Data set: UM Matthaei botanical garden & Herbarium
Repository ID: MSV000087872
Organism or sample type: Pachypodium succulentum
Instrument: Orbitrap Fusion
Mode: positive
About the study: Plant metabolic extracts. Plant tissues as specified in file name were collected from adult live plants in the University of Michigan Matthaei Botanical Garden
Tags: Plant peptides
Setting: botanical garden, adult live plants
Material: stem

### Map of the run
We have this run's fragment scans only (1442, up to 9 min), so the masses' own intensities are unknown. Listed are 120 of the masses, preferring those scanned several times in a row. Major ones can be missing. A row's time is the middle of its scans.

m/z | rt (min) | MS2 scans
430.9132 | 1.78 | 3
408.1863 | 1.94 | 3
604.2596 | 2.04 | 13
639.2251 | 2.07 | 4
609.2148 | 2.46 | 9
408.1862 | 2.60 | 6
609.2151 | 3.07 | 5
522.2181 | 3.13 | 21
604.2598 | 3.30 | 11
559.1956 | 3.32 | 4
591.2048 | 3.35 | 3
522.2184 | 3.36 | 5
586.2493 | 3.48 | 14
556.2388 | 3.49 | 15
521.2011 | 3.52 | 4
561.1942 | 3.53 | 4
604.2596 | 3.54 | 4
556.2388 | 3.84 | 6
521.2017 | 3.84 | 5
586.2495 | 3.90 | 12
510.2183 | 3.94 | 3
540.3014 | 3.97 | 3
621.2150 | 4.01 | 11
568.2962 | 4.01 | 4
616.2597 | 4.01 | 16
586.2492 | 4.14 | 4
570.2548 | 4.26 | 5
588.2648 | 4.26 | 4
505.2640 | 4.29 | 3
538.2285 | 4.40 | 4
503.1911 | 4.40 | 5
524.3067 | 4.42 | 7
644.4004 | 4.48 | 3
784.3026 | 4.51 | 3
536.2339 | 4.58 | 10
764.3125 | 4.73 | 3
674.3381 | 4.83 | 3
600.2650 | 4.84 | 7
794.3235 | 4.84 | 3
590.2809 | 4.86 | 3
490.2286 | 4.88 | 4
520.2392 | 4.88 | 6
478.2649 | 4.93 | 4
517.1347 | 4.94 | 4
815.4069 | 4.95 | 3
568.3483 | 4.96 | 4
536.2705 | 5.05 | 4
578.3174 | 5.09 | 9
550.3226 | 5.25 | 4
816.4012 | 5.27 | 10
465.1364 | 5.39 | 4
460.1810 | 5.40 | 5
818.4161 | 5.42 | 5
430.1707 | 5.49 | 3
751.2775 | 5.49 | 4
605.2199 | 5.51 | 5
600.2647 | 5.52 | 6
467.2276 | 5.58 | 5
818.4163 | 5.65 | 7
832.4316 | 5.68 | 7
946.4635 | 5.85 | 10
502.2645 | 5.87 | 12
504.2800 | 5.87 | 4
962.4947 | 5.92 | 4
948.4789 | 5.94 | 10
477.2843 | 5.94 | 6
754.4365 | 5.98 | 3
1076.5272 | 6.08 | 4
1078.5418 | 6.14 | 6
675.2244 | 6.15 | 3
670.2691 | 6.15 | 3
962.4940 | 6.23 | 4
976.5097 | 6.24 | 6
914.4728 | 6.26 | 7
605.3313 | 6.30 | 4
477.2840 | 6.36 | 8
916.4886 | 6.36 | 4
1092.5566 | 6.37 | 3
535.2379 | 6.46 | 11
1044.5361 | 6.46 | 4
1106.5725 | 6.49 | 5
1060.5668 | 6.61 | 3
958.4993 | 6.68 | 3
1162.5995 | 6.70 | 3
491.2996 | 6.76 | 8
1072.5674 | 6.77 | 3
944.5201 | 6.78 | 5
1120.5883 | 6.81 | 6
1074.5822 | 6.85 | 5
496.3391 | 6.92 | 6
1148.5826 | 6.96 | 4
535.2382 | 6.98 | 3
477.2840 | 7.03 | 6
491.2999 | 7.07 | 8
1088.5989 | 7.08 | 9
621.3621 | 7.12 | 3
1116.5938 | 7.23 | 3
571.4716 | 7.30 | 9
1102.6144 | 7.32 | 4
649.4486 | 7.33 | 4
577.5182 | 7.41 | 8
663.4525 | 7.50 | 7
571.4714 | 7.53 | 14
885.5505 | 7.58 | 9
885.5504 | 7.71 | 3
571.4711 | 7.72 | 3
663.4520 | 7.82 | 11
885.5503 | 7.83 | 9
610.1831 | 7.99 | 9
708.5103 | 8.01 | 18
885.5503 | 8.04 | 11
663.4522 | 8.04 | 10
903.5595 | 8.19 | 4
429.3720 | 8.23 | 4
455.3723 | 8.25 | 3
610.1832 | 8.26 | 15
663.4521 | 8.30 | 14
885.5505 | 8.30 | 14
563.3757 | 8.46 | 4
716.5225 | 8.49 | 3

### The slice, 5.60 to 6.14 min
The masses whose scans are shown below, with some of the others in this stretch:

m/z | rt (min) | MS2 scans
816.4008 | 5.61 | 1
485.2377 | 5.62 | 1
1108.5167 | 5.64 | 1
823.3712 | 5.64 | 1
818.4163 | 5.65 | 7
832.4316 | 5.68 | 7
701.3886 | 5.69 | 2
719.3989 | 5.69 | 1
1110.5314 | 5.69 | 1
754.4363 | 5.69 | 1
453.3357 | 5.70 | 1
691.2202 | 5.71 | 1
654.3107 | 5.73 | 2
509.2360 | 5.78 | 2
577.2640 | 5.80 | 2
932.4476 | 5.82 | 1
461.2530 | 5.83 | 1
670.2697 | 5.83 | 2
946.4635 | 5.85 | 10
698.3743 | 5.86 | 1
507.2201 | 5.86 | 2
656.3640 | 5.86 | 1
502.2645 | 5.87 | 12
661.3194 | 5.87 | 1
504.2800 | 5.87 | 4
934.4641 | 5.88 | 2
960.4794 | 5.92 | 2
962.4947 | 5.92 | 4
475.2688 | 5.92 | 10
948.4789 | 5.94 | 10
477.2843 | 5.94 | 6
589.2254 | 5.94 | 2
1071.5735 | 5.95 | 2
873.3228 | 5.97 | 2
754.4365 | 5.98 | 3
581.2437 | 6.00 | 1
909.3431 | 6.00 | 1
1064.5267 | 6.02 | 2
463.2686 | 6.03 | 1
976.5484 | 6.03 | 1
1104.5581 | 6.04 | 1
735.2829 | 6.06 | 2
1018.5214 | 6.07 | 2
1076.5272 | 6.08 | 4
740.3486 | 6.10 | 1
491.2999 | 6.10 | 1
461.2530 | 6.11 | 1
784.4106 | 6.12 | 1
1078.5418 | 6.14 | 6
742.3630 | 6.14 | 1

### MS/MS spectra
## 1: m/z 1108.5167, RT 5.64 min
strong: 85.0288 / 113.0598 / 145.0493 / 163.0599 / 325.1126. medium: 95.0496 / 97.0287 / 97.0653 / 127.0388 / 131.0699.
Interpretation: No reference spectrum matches. Formula: undetermined. Small ions: 127.0388 C6H7O3+, 113.0598 C6H9O2+, 97.0653 C6H9O+, 97.0287 C5H5O2+, 95.0496 C6H7O+, 85.0288 C4H5O2+.

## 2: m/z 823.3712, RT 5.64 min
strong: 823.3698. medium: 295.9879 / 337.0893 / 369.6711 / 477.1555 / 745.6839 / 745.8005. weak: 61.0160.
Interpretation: The ion is C39H60NaO17+. Another ion of the same compound would help confirm this.

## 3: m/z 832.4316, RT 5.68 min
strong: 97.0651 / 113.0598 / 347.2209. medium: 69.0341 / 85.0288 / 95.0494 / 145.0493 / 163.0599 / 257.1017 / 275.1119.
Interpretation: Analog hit: a known compound | COC1CC(OC2CCC3(C)C(=CCC4C3CCC3(C)C(C5=CC(=O)OC5)CCC43O)C2)OC(C)C1OC1OC(COC2OC(CO)C(O)C(O)C2O)C(O)C(O)C1O | [M+NH4]+ | delta -26.0157 | -C2H2. (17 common, 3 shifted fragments) Likely C40H62O17, observed as [M+NH4]+. Most simply C2H2 fewer, position undetermined. Treat the relationship as a lead only.
Peaks:
69.0341 C4H5O+
85.0288 C4H5O2+
95.0494 C6H7O+
97.0651 C6H9O+
113.0598 C6H9O2+
163.0599 C6H11O5+
257.1017 C12H17O6+
275.1119 C12H19O7+
347.2209 C21H31O4+

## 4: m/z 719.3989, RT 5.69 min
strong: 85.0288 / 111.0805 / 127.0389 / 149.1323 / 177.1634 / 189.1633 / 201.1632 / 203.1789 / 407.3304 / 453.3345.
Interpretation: The ion is C39H59O12+.
Peaks:
85.0288 C4H5O2+
111.0805 C7H11O+
127.0389 C6H7O3+
149.1323 C11H17+
177.1634 C13H21+
189.1633 C14H21+
201.1632 C15H21+
203.1789 C15H23+
407.3304 C29H43O+
453.3345 C30H45O3+

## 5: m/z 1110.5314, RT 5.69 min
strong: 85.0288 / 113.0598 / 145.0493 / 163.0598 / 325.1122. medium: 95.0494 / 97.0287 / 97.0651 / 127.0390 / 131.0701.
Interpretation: Ion C51H84NO25+, likely [M+NH4]+ of C51H80O25; structure open.
Peaks:
85.0288 C4H5O2+
95.0494 C6H7O+
97.0287 C5H5O2+
97.0651 C6H9O+
113.0598 C6H9O2+
127.0390 C6H7O3+
131.0701 C6H11O3+
163.0598 C6H11O5+
325.1122 C12H21O10+

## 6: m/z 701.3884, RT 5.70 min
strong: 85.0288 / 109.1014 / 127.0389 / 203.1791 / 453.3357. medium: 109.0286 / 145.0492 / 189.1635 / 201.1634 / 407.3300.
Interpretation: Tentative composition C39H57O11+. A better scan would help confirm this.
Peaks:
85.0288 C4H5O2+
109.0286 C6H5O2+
109.1014 C8H13+
127.0389 C6H7O3+
189.1635 C14H21+
201.1634 C15H21+
203.1791 C15H23+
407.3300 C29H43O+
453.3357 C30H45O3+

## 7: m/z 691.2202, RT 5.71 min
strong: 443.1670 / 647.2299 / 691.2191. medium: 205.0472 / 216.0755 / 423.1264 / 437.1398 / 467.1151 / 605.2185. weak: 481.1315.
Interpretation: Ion C31H40NaO16+, likely [M+Na]+ of C31H40O16; structure open.
Peaks:
205.0472 C9H10NaO4+
216.0755 C11H13NaO3+•
437.1398 C19H26NaO10+
443.1670 C22H28NaO8+
467.1151 C19H24NaO12+
605.2185 C28H38NaO13+ (loss of C3H2O3)
647.2299 C30H40NaO14+ (loss of CO2)
691.2191 C31H40NaO16+ (precursor)

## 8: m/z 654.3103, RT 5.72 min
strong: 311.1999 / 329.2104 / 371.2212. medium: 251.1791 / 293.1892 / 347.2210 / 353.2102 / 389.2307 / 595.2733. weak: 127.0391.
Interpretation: Ion C32H48NO13+, likely [M+NH4]+ of C32H44O13; structure open.
Peaks:
127.0391 C6H7O3+
251.1791 C19H23+
293.1892 C21H25O+
311.1999 C21H27O2+
329.2104 C21H29O3+
347.2210 C21H31O4+
353.2102 C23H29O3+
371.2212 C23H31O4+
389.2307 C23H33O5+
595.2733 C30H43O12+ (loss of C2H5NO)

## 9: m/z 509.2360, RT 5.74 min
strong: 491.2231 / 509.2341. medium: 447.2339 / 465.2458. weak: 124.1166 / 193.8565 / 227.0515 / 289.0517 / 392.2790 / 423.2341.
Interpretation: Ion C24H38NaO10+, likely [M+Na]+ of C24H38O10; structure open.
Peaks:
227.0515 C8H12NaO6+
289.0517 C9H14NaO9+
423.2341 C21H36NaO7+ (loss of C3H2O3)
447.2339 C23H36NaO7+ (loss of CH2O3)
465.2458 C23H38NaO8+ (loss of CO2)
491.2231 C24H36NaO9+ (loss of H2O)
509.2341 C24H38NaO10+ (precursor)

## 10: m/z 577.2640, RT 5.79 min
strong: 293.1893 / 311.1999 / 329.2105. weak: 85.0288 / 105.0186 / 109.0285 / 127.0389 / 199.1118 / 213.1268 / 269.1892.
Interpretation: Ion C30H41O11+, likely [M+H]+ of C30H40O11; structure open.
Peaks:
85.0288 C4H5O2+
127.0389 C6H7O3+
269.1892 C19H25O+
293.1893 C21H25O+
311.1999 C21H27O2+
329.2105 C21H29O3+

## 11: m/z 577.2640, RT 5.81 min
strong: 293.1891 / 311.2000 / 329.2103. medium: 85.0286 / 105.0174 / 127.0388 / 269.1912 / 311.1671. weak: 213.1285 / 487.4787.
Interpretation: Ion C30H41O11+, likely [M+H]+ of C30H40O11; structure open.
Peaks:
85.0286 C4H5O2+
105.0174 C3H5O4+
127.0388 C6H7O3+
293.1891 C21H25O+
311.2000 C21H27O2+
329.2103 C21H29O3+

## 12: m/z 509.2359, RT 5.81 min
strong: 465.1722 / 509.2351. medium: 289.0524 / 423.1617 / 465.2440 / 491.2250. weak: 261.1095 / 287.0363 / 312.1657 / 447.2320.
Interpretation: Tentative composition C24H38NaO10+. A better scan would help confirm this.
Peaks:
261.1095 C13H18NaO4+
287.0363 C9H12NaO9+
289.0524 C9H14NaO9+
423.1617 C19H28NaO9+ (loss of C5H10O)
465.1722 C21H30NaO10+ (loss of C3H8)
465.2440 C23H38NaO8+ (loss of CO2)
491.2250 C24H36NaO9+ (loss of H2O)
509.2351 C24H38NaO10+ (precursor)

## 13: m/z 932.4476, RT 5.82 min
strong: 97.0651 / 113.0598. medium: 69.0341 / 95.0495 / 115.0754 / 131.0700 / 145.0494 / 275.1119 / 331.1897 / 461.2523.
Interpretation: Ion C44H70NO20+, likely [M+NH4]+ of C44H66O20; structure open.
Peaks:
69.0341 C4H5O+
95.0495 C6H7O+
97.0651 C6H9O+
113.0598 C6H9O2+
115.0754 C6H11O2+
131.0700 C6H11O3+
275.1119 C12H19O7+
331.1897 C20H27O4+
461.2523 C26H37O7+

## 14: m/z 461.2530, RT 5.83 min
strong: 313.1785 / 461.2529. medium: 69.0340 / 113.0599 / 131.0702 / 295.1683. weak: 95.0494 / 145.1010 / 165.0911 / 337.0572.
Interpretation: Ion C26H37O7+, likely [M+H]+ of C26H36O7; structure open.
Structure candidates for C26H36O7 [M+H]+, most likely first:
Cc1occc1C1CCC2C(CC=C3CC(OC4CC(O)C(O)C(C)O4)C(O)CC32C)C1=O 0.23
not listed 0.77
Peaks:
69.0340 C4H5O+
95.0494 C6H7O+
113.0599 C6H9O2+
131.0702 C6H11O3+
145.1010 C11H13+
165.0911 C10H13O2+
295.1683 C20H23O2+ (loss of C6H14O5)
313.1785 C20H25O3+ (loss of C6H12O4)
461.2529 C26H37O7+ (precursor)

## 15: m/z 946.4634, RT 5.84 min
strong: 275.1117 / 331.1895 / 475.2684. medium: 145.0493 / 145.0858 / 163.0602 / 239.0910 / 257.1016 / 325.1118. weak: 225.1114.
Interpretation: Tentative composition C45H72NO20+.
Peaks:
145.0858 C7H13O3+
163.0602 C6H11O5+
225.1114 C12H17O4+
239.0910 C12H15O5+
257.1016 C12H17O6+
275.1117 C12H19O7+
325.1118 C12H21O10+
331.1895 C20H27O4+
475.2684 C27H39O7+

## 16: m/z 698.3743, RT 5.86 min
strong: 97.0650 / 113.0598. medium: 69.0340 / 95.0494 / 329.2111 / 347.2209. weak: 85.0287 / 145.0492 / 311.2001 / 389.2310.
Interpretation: Ion C35H56NO13+, likely [M+NH4]+ of C35H52O13; structure open.
Structure candidates for C35H52O13 [M+NH4]+, most likely first:
Boivinide d, CC1OC(OC2CCC3(C=O)C(CCC4C3CCC3(C)C(C5=CC(=O)OC5)CCC43O)C2)CC(O)C1OC1OC(CO)C(O)C(O)C1O 0.13
CC1OC(OC2CCC3(C)C4CCC5(C)C(C6=CC(=O)OC6)CCC5(O)C4=CCC3(O)C2)CC(O)C1OC1OC(CO)C(O)C(O)C1O 0.06
not listed 0.81
Peaks:
69.0340 C4H5O+
85.0287 C4H5O2+
95.0494 C6H7O+
97.0650 C6H9O+
113.0598 C6H9O2+
311.2001 C21H27O2+
329.2111 C21H29O3+
347.2209 C21H31O4+
389.2310 C23H33O5+

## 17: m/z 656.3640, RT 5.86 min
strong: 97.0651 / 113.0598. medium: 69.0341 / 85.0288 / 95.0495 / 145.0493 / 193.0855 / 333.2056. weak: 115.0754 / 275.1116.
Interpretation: Ion C33H54NO12+, likely [M+NH4]+ of C33H50O12; structure open.
Peaks:
69.0341 C4H5O+
85.0288 C4H5O2+
95.0495 C6H7O+
97.0651 C6H9O+
113.0598 C6H9O2+
115.0754 C6H11O2+
193.0855 C11H13O3+
275.1116 C12H19O7+
333.2056 C20H29O4+

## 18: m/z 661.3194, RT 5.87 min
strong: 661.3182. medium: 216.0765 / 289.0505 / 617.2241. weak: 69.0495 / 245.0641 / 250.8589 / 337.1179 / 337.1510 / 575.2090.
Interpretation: Comes out with scan 17, and the two masses fit one molecule, C33H50O12, as [M+NH4]+ there and [M+Na]+ here. So this ion is probably C33H50NaO12+.

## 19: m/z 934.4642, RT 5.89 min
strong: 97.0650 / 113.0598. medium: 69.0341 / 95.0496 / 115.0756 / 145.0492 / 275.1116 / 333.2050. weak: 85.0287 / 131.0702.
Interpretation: Ion C44H72NO20+, likely [M+NH4]+ of C44H68O20; structure open.
Peaks:
69.0341 C4H5O+
85.0287 C4H5O2+
95.0496 C6H7O+
97.0650 C6H9O+
113.0598 C6H9O2+
115.0756 C6H11O2+
131.0702 C6H11O3+
275.1116 C12H19O7+
333.2050 C20H29O4+

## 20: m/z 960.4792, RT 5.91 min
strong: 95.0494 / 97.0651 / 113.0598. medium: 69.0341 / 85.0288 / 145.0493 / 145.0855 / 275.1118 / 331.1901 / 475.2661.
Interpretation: Ion C46H74NO20+, likely [M+NH4]+ of C46H70O20; structure open. Likely class: Organooxygen compounds.
Peaks:
69.0341 C4H5O+
85.0288 C4H5O2+
95.0494 C6H7O+
97.0651 C6H9O+
113.0598 C6H9O2+
145.0855 C7H13O3+
275.1118 C12H19O7+
331.1901 C20H27O4+

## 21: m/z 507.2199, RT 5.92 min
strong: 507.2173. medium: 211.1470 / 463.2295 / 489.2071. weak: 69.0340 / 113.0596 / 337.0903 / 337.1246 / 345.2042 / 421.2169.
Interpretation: Tentative composition C24H36NaO10+.
Peaks:
69.0340 C4H5O+
113.0596 C6H9O2+
211.1470 C16H19+
337.1246 C15H22NaO7+ (loss of C9H14O3)
463.2295 C23H36NaO8+ (loss of CO2)
489.2071 C24H34NaO9+ (loss of H2O)
507.2173 C24H36NaO10+ (precursor)

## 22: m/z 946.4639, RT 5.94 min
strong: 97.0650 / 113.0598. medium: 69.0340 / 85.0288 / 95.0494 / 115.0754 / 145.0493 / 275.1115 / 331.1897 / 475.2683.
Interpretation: Ion C45H72NO20+, likely [M+NH4]+ of C45H68O20; structure open.
Peaks:
69.0340 C4H5O+
85.0288 C4H5O2+
95.0494 C6H7O+
97.0650 C6H9O+
113.0598 C6H9O2+
115.0754 C6H11O2+
275.1115 C12H19O7+
331.1897 C20H27O4+
475.2683 C27H39O7+

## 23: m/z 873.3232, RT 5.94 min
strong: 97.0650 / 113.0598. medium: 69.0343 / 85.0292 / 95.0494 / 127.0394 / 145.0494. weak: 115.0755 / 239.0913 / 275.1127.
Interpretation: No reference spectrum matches. Formula: undetermined. Small ions: 127.0394 C6H7O3+, 115.0755 C6H11O2+, 113.0598 C6H9O2+, 97.0650 C6H9O+, 95.0494 C6H7O+.

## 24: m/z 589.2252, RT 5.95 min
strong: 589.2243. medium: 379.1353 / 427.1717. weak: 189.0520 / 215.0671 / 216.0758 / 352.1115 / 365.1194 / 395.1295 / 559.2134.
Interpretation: Ion C28H38NaO12+, likely [M+Na]+ of C28H38O12; structure open.
Peaks:
189.0520 C9H10NaO3+
215.0671 C11H12NaO3+
216.0758 C11H13NaO3+•
352.1115 C15H21NaO8+•
365.1194 C16H22NaO8+
379.1353 C17H24NaO8+
395.1295 C17H24NaO9+ (loss of C11H14O3)
427.1717 C22H28NaO7+ (loss of C6H10O5)
559.2134 C27H36NaO11+ (loss of CH2O)
589.2243 C28H38NaO12+ (precursor)

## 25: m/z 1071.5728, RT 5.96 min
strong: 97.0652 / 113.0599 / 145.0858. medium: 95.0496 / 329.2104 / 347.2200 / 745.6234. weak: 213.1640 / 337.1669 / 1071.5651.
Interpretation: The ion is C54H87O21+.
Peaks:
95.0496 C6H7O+
97.0652 C6H9O+
113.0599 C6H9O2+
145.0858 C7H13O3+
213.1640 C16H21+
329.2104 C21H29O3+
347.2200 C21H31O4+
1071.5651 C54H87O21+ (precursor)

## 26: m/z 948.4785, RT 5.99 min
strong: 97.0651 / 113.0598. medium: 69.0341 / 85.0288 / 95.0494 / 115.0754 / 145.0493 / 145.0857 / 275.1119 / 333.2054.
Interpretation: Ion C45H74NO20+, likely [M+NH4]+ of C45H70O20; structure open.
Peaks:
69.0341 C4H5O+
85.0288 C4H5O2+
95.0494 C6H7O+
97.0651 C6H9O+
113.0598 C6H9O2+
115.0754 C6H11O2+
145.0857 C7H13O3+
275.1119 C12H19O7+
333.2054 C20H29O4+

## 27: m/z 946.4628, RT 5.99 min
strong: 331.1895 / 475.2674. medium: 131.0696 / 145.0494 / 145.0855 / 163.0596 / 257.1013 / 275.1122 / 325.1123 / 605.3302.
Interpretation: Tentative composition C45H72NO20+.
Peaks:
131.0696 C6H11O3+
145.0855 C7H13O3+
163.0596 C6H11O5+
257.1013 C12H17O6+
275.1122 C12H19O7+
325.1123 C12H21O10+
331.1895 C20H27O4+
475.2674 C27H39O7+
605.3302 C33H49O10+

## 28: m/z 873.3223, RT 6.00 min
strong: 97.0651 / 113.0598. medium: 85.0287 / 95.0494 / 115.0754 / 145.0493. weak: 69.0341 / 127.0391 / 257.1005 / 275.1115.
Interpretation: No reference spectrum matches. Formula: undetermined. Small ions: 127.0391 C6H7O3+, 115.0754 C6H11O2+, 113.0598 C6H9O2+, 97.0651 C6H9O+, 95.0494 C6H7O+, 85.0287 C4H5O2+, 69.0341 C4H5O+.

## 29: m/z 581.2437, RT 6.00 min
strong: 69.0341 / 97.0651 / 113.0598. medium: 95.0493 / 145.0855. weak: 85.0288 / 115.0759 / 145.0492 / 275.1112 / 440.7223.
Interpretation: Precursor ion composition C25H41O15+; no structure assigned.
Peaks:
69.0341 C4H5O+
85.0288 C4H5O2+
95.0493 C6H7O+
97.0651 C6H9O+
113.0598 C6H9O2+
115.0759 C6H11O2+
145.0855 C7H13O3+
275.1112 C12H19O7+

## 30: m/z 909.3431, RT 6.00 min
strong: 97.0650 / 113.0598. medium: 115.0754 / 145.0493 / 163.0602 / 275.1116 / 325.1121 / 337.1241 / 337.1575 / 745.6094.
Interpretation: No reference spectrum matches. Formula: undetermined. Small ions: 115.0754 C6H11O2+, 113.0598 C6H9O2+, 97.0650 C6H9O+.

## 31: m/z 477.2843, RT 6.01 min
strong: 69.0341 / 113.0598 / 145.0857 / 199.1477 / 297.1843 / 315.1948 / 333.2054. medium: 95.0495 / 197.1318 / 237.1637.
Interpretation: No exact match. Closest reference: Periplocymarin, COC1CC(OC2CCC3(C)C4CCC5(C)C(C6=CC(=O)OC6)CCC5(O)C4CCC3(O)C2)OC(C)C1O ([M+H]+ 535.3265), shifted by -58.0419 (-C3H6O). (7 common, 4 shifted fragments) Ion C27H41O7+, neutral C27H40O7. The link is tentative.
Peaks:
69.0341 C4H5O+
95.0495 C6H7O+
113.0598 C6H9O2+
145.0857 C7H13O3+
297.1843 C20H25O2+ (loss of C7H16O5)
315.1948 C20H27O3+ (loss of C7H14O4)
333.2054 C20H29O4+ (loss of C7H12O3)

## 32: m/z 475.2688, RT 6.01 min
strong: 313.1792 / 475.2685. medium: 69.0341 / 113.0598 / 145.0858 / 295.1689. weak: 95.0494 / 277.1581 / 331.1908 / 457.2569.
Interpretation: The ion is C27H39O7+.
Peaks:
69.0341 C4H5O+
95.0494 C6H7O+
113.0598 C6H9O2+
145.0858 C7H13O3+
295.1689 C20H23O2+ (loss of C7H16O5)
313.1792 C20H25O3+ (loss of C7H14O4)
331.1908 C20H27O4+ (loss of C7H12O3)
457.2569 C27H37O6+ (loss of H2O)
475.2685 C27H39O7+ (precursor)

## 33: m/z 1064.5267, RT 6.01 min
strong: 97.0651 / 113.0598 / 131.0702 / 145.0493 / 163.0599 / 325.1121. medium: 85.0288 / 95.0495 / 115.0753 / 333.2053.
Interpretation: Ion C50H82NO23+, likely [M+NH4]+ of C50H78O23; structure open.
Peaks:
85.0288 C4H5O2+
95.0495 C6H7O+
97.0651 C6H9O+
113.0598 C6H9O2+
115.0753 C6H11O2+
131.0702 C6H11O3+
163.0599 C6H11O5+
325.1121 C12H21O10+
333.2053 C20H29O4+

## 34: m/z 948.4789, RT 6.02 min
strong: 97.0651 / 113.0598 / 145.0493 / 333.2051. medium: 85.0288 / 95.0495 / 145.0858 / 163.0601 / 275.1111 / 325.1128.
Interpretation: Ion C45H74NO20+, likely [M+NH4]+ of C45H70O20; structure open.
Peaks:
85.0288 C4H5O2+
95.0495 C6H7O+
97.0651 C6H9O+
113.0598 C6H9O2+
145.0858 C7H13O3+
163.0601 C6H11O5+
275.1111 C12H19O7+
325.1128 C12H21O10+
333.2051 C20H29O4+

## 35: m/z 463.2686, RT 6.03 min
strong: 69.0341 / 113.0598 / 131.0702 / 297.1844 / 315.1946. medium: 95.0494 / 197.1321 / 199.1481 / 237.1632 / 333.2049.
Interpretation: Ion C26H39O7+, likely [M+H]+ of C26H38O7; structure open.
Peaks:
69.0341 C4H5O+
95.0494 C6H7O+
113.0598 C6H9O2+
131.0702 C6H11O3+
197.1321 C15H17+
199.1481 C15H19+
237.1632 C18H21+
297.1844 C20H25O2+ (loss of C6H14O5)
315.1946 C20H27O3+ (loss of C6H12O4)
333.2049 C20H29O4+ (loss of C6H10O3)

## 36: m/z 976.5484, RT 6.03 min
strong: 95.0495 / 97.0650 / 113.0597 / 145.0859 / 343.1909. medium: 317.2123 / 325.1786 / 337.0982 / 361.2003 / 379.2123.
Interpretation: Ion C48H82NO19+, likely [M+NH4]+ of C48H78O19; structure open.
Peaks:
95.0495 C6H7O+
97.0650 C6H9O+
113.0597 C6H9O2+
145.0859 C7H13O3+
317.2123 C20H29O3+
325.1786 C21H25O3+
337.0982 C9H21O13+
343.1909 C21H27O4+
361.2003 C21H29O5+
379.2123 C21H31O6+

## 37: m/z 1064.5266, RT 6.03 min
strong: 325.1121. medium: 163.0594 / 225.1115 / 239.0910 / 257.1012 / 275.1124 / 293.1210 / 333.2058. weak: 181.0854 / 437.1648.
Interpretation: Ion C50H82NO23+, likely [M+NH4]+ of C50H78O23; structure open.
Structure candidates for C50H78O23 [M+NH4]+, most likely first:
CC1CCC2(OC1)OC1CC3C4CC=C5CC(OC6OC(CO)C(OC7OC(CO)C(O)C(OC8OCC(O)C(O)C8O)C7OC7OC(CO)C(O)C(O)C7O)C(O)C6O)CCC5(C)C4CC(=O)C3(C)C1C2C 0.09
CC1CCC2(OC1)OC1CC3C4CCC5CC(OC6OC(CO)C(OC7OC(CO)C(O)C(OC8OCC(O)C(O)C8O)C7OC7OC(CO)C(O)C(O)C7O)C(O)C6O)CCC5(C)C4=CC(=O)C3(C)C1C2C 0.08
CC1CCC2(OC1)OC1CC3C4CC=C5CC(OC6OC(CO)C(OC7OC(CO)C(O)C(OC8OCC(O)C(OC9OC(C(=O)O)C(O)C(O)C9O)C8O)C7O)C(O)C6O)CCC5(C)C4CCC3(C)C1C2C (in silico) 0.05
CC1CCC2(OC1)OC1CC3C4CC=C5CC(OC6OC(CO)C(OC7OC(CO)C(O)C(OC8OCC(OC9OC(C(=O)O)C(O)C(O)C9O)C(O)C8O)C7O)C(O)C6O)CCC5(C)C4CCC3(C)C1C2C (in silico) 0.04
not listed 0.74
Peaks:
163.0594 C6H11O5+
181.0854 C10H13O3+
225.1115 C12H17O4+
239.0910 C12H15O5+
257.1012 C12H17O6+
275.1124 C12H19O7+
293.1210 C22H15N+•
325.1121 C12H21O10+
333.2058 C20H29O4+
437.1648 C18H29O12+

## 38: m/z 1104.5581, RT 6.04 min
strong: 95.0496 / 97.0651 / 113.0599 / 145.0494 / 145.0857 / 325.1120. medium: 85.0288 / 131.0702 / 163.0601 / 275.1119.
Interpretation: Tentative composition C53H86NO23+.
Structure candidates for C53H82O23 [M+NH4]+, most likely first:
CC1(C)CCC2=C(C1)C1=CCC3C4(C)CCC(OC5OC(C(=O)O)C(O)C(OC6OC(CO)C(O)C(O)C6OC6OC(CO)C(O)C(O)C6O)C5OC5OC(CO)C(O)C(O)C5O)C(C)(C)C4CCC3(C)C1(C)CC2=O 0.13
not listed 0.87
Peaks:
85.0288 C4H5O2+
95.0496 C6H7O+
97.0651 C6H9O+
113.0599 C6H9O2+
131.0702 C6H11O3+
145.0857 C7H13O3+
163.0601 C6H11O5+
275.1119 C12H19O7+
325.1120 C12H21O10+

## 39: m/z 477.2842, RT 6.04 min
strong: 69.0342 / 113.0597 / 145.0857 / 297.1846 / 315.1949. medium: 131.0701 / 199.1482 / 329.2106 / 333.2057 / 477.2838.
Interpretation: The ion is C27H41O7+.
Peaks:
69.0342 C4H5O+
113.0597 C6H9O2+
131.0701 C6H11O3+
145.0857 C7H13O3+
199.1482 C15H19+
297.1846 C20H25O2+ (loss of C7H16O5)
315.1949 C20H27O3+ (loss of C7H14O4)
329.2106 C21H29O3+ (loss of C6H12O4)
333.2057 C20H29O4+ (loss of C7H12O3)
477.2838 C27H41O7+ (precursor)

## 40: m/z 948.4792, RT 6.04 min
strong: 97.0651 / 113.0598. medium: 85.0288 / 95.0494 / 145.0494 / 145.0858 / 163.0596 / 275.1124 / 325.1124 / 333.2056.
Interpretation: Ion C45H74NO20+, likely [M+NH4]+ of C45H70O20; structure open.
Peaks:
85.0288 C4H5O2+
95.0494 C6H7O+
97.0651 C6H9O+
113.0598 C6H9O2+
145.0858 C7H13O3+
163.0596 C6H11O5+
275.1124 C12H19O7+
325.1124 C12H21O10+
333.2056 C20H29O4+

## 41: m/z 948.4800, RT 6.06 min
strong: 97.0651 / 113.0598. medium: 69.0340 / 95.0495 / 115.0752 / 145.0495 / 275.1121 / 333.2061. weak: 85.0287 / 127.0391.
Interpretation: Ion C45H74NO20+, likely [M+NH4]+ of C45H70O20; structure open.
Peaks:
69.0340 C4H5O+
85.0287 C4H5O2+
95.0495 C6H7O+
97.0651 C6H9O+
113.0598 C6H9O2+
115.0752 C6H11O2+
127.0391 C6H7O3+
275.1121 C12H19O7+
333.2061 C20H29O4+

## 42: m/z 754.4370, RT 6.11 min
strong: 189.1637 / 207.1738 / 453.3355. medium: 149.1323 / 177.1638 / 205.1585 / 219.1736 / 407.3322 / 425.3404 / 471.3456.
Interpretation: Ion C39H64NO13+, likely [M+NH4]+ of C39H60O13; structure open.
Peaks:
149.1323 C11H17+
177.1638 C13H21+
189.1637 C14H21+
205.1585 C14H21O+
207.1738 C14H23O+
219.1736 C15H23O+
407.3322 C29H43O+
425.3404 C29H45O2+
453.3355 C30H45O3+
471.3456 C30H47O4+

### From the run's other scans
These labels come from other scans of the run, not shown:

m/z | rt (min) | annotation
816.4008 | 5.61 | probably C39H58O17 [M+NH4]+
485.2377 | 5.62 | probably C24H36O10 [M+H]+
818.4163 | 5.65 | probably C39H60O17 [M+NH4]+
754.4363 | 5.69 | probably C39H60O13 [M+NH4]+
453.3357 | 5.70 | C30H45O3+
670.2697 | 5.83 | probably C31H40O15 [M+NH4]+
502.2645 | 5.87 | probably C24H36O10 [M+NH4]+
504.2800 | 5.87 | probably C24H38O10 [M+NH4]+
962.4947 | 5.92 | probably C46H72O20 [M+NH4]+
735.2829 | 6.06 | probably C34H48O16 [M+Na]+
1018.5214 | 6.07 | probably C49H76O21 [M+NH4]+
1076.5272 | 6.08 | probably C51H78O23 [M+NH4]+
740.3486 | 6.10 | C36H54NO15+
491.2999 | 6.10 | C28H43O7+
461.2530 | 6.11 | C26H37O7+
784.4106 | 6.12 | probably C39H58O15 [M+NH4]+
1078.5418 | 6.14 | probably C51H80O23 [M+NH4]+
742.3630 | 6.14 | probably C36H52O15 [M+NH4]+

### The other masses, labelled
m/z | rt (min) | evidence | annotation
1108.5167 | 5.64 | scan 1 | unlabelled
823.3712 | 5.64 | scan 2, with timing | probably [M+Na]+ of the molecule that gives 818.4163 (C39H60O17)
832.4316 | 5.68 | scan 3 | probably C40H62O17 [M+NH4]+
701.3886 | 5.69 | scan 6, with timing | probably [M+H-2H2O]+ of the molecule that gives 754.4363 (C39H60O13)
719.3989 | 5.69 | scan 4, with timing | probably [M+H-H2O]+ of the molecule that gives 754.4363 (C39H60O13)
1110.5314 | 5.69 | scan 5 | probably C51H80O25 [M+NH4]+
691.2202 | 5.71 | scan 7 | probably C31H40O16 [M+Na]+
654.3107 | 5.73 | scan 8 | probably C32H44O13 [M+NH4]+
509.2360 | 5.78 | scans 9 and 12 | probably C24H38O10 [M+Na]+
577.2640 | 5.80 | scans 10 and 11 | probably C30H40O11 [M+H]+
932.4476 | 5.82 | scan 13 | probably C44H66O20 [M+NH4]+
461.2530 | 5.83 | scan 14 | probably C26H36O7 [M+H]+
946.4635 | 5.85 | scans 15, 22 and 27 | probably C45H68O20 [M+NH4]+
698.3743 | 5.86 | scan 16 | probably C35H52O13 [M+NH4]+
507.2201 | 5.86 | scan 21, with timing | probably [M+Na]+ of the molecule that gives 502.2645 (C24H36O10)
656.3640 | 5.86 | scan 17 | probably C33H50O12 [M+NH4]+
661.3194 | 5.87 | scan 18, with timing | probably [M+Na]+ of the molecule that gives 656.3640 (C33H50O12)
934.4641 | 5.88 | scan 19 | probably C44H68O20 [M+NH4]+
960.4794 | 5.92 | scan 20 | probably C46H70O20 [M+NH4]+
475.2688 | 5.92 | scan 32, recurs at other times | C27H39O7+ (perhaps background, or a peak's tail)
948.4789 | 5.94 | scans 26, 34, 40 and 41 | probably C45H70O20 [M+NH4]+
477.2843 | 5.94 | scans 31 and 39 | probably C27H40O7 [M+H]+
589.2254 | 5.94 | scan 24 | probably C28H38O12 [M+Na]+
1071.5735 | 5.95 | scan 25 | C54H87O21+
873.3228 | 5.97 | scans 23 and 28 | unlabelled
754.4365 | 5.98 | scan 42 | probably C39H60O13 [M+NH4]+
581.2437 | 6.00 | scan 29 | C25H41O15+
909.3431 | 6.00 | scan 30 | unlabelled
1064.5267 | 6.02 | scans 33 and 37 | probably C50H78O23 [M+NH4]+
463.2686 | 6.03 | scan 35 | probably C26H38O7 [M+H]+
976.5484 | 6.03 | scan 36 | probably C48H78O19 [M+NH4]+
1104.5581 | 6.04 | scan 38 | tentatively C53H86NO23+

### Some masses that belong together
- At 5.65 min, 2 masses probably come from one molecule, C39H60O17: 818.4163 [M+NH4]+ and 823.3712 [M+Na]+.
- At 5.69 min, 3 masses probably come from one molecule, C39H60O13: 754.4363 [M+NH4]+, 719.3989 [M+H-H2O]+ and 701.3886 [M+H-2H2O]+.
- At 5.86 min, 2 masses probably come from one molecule, C33H50O12: 656.3640 [M+NH4]+ and 661.3194 [M+Na]+.
- At 5.87 min, 2 masses probably come from one molecule, C24H36O10: 502.2645 [M+NH4]+ and 507.2201 [M+Na]+.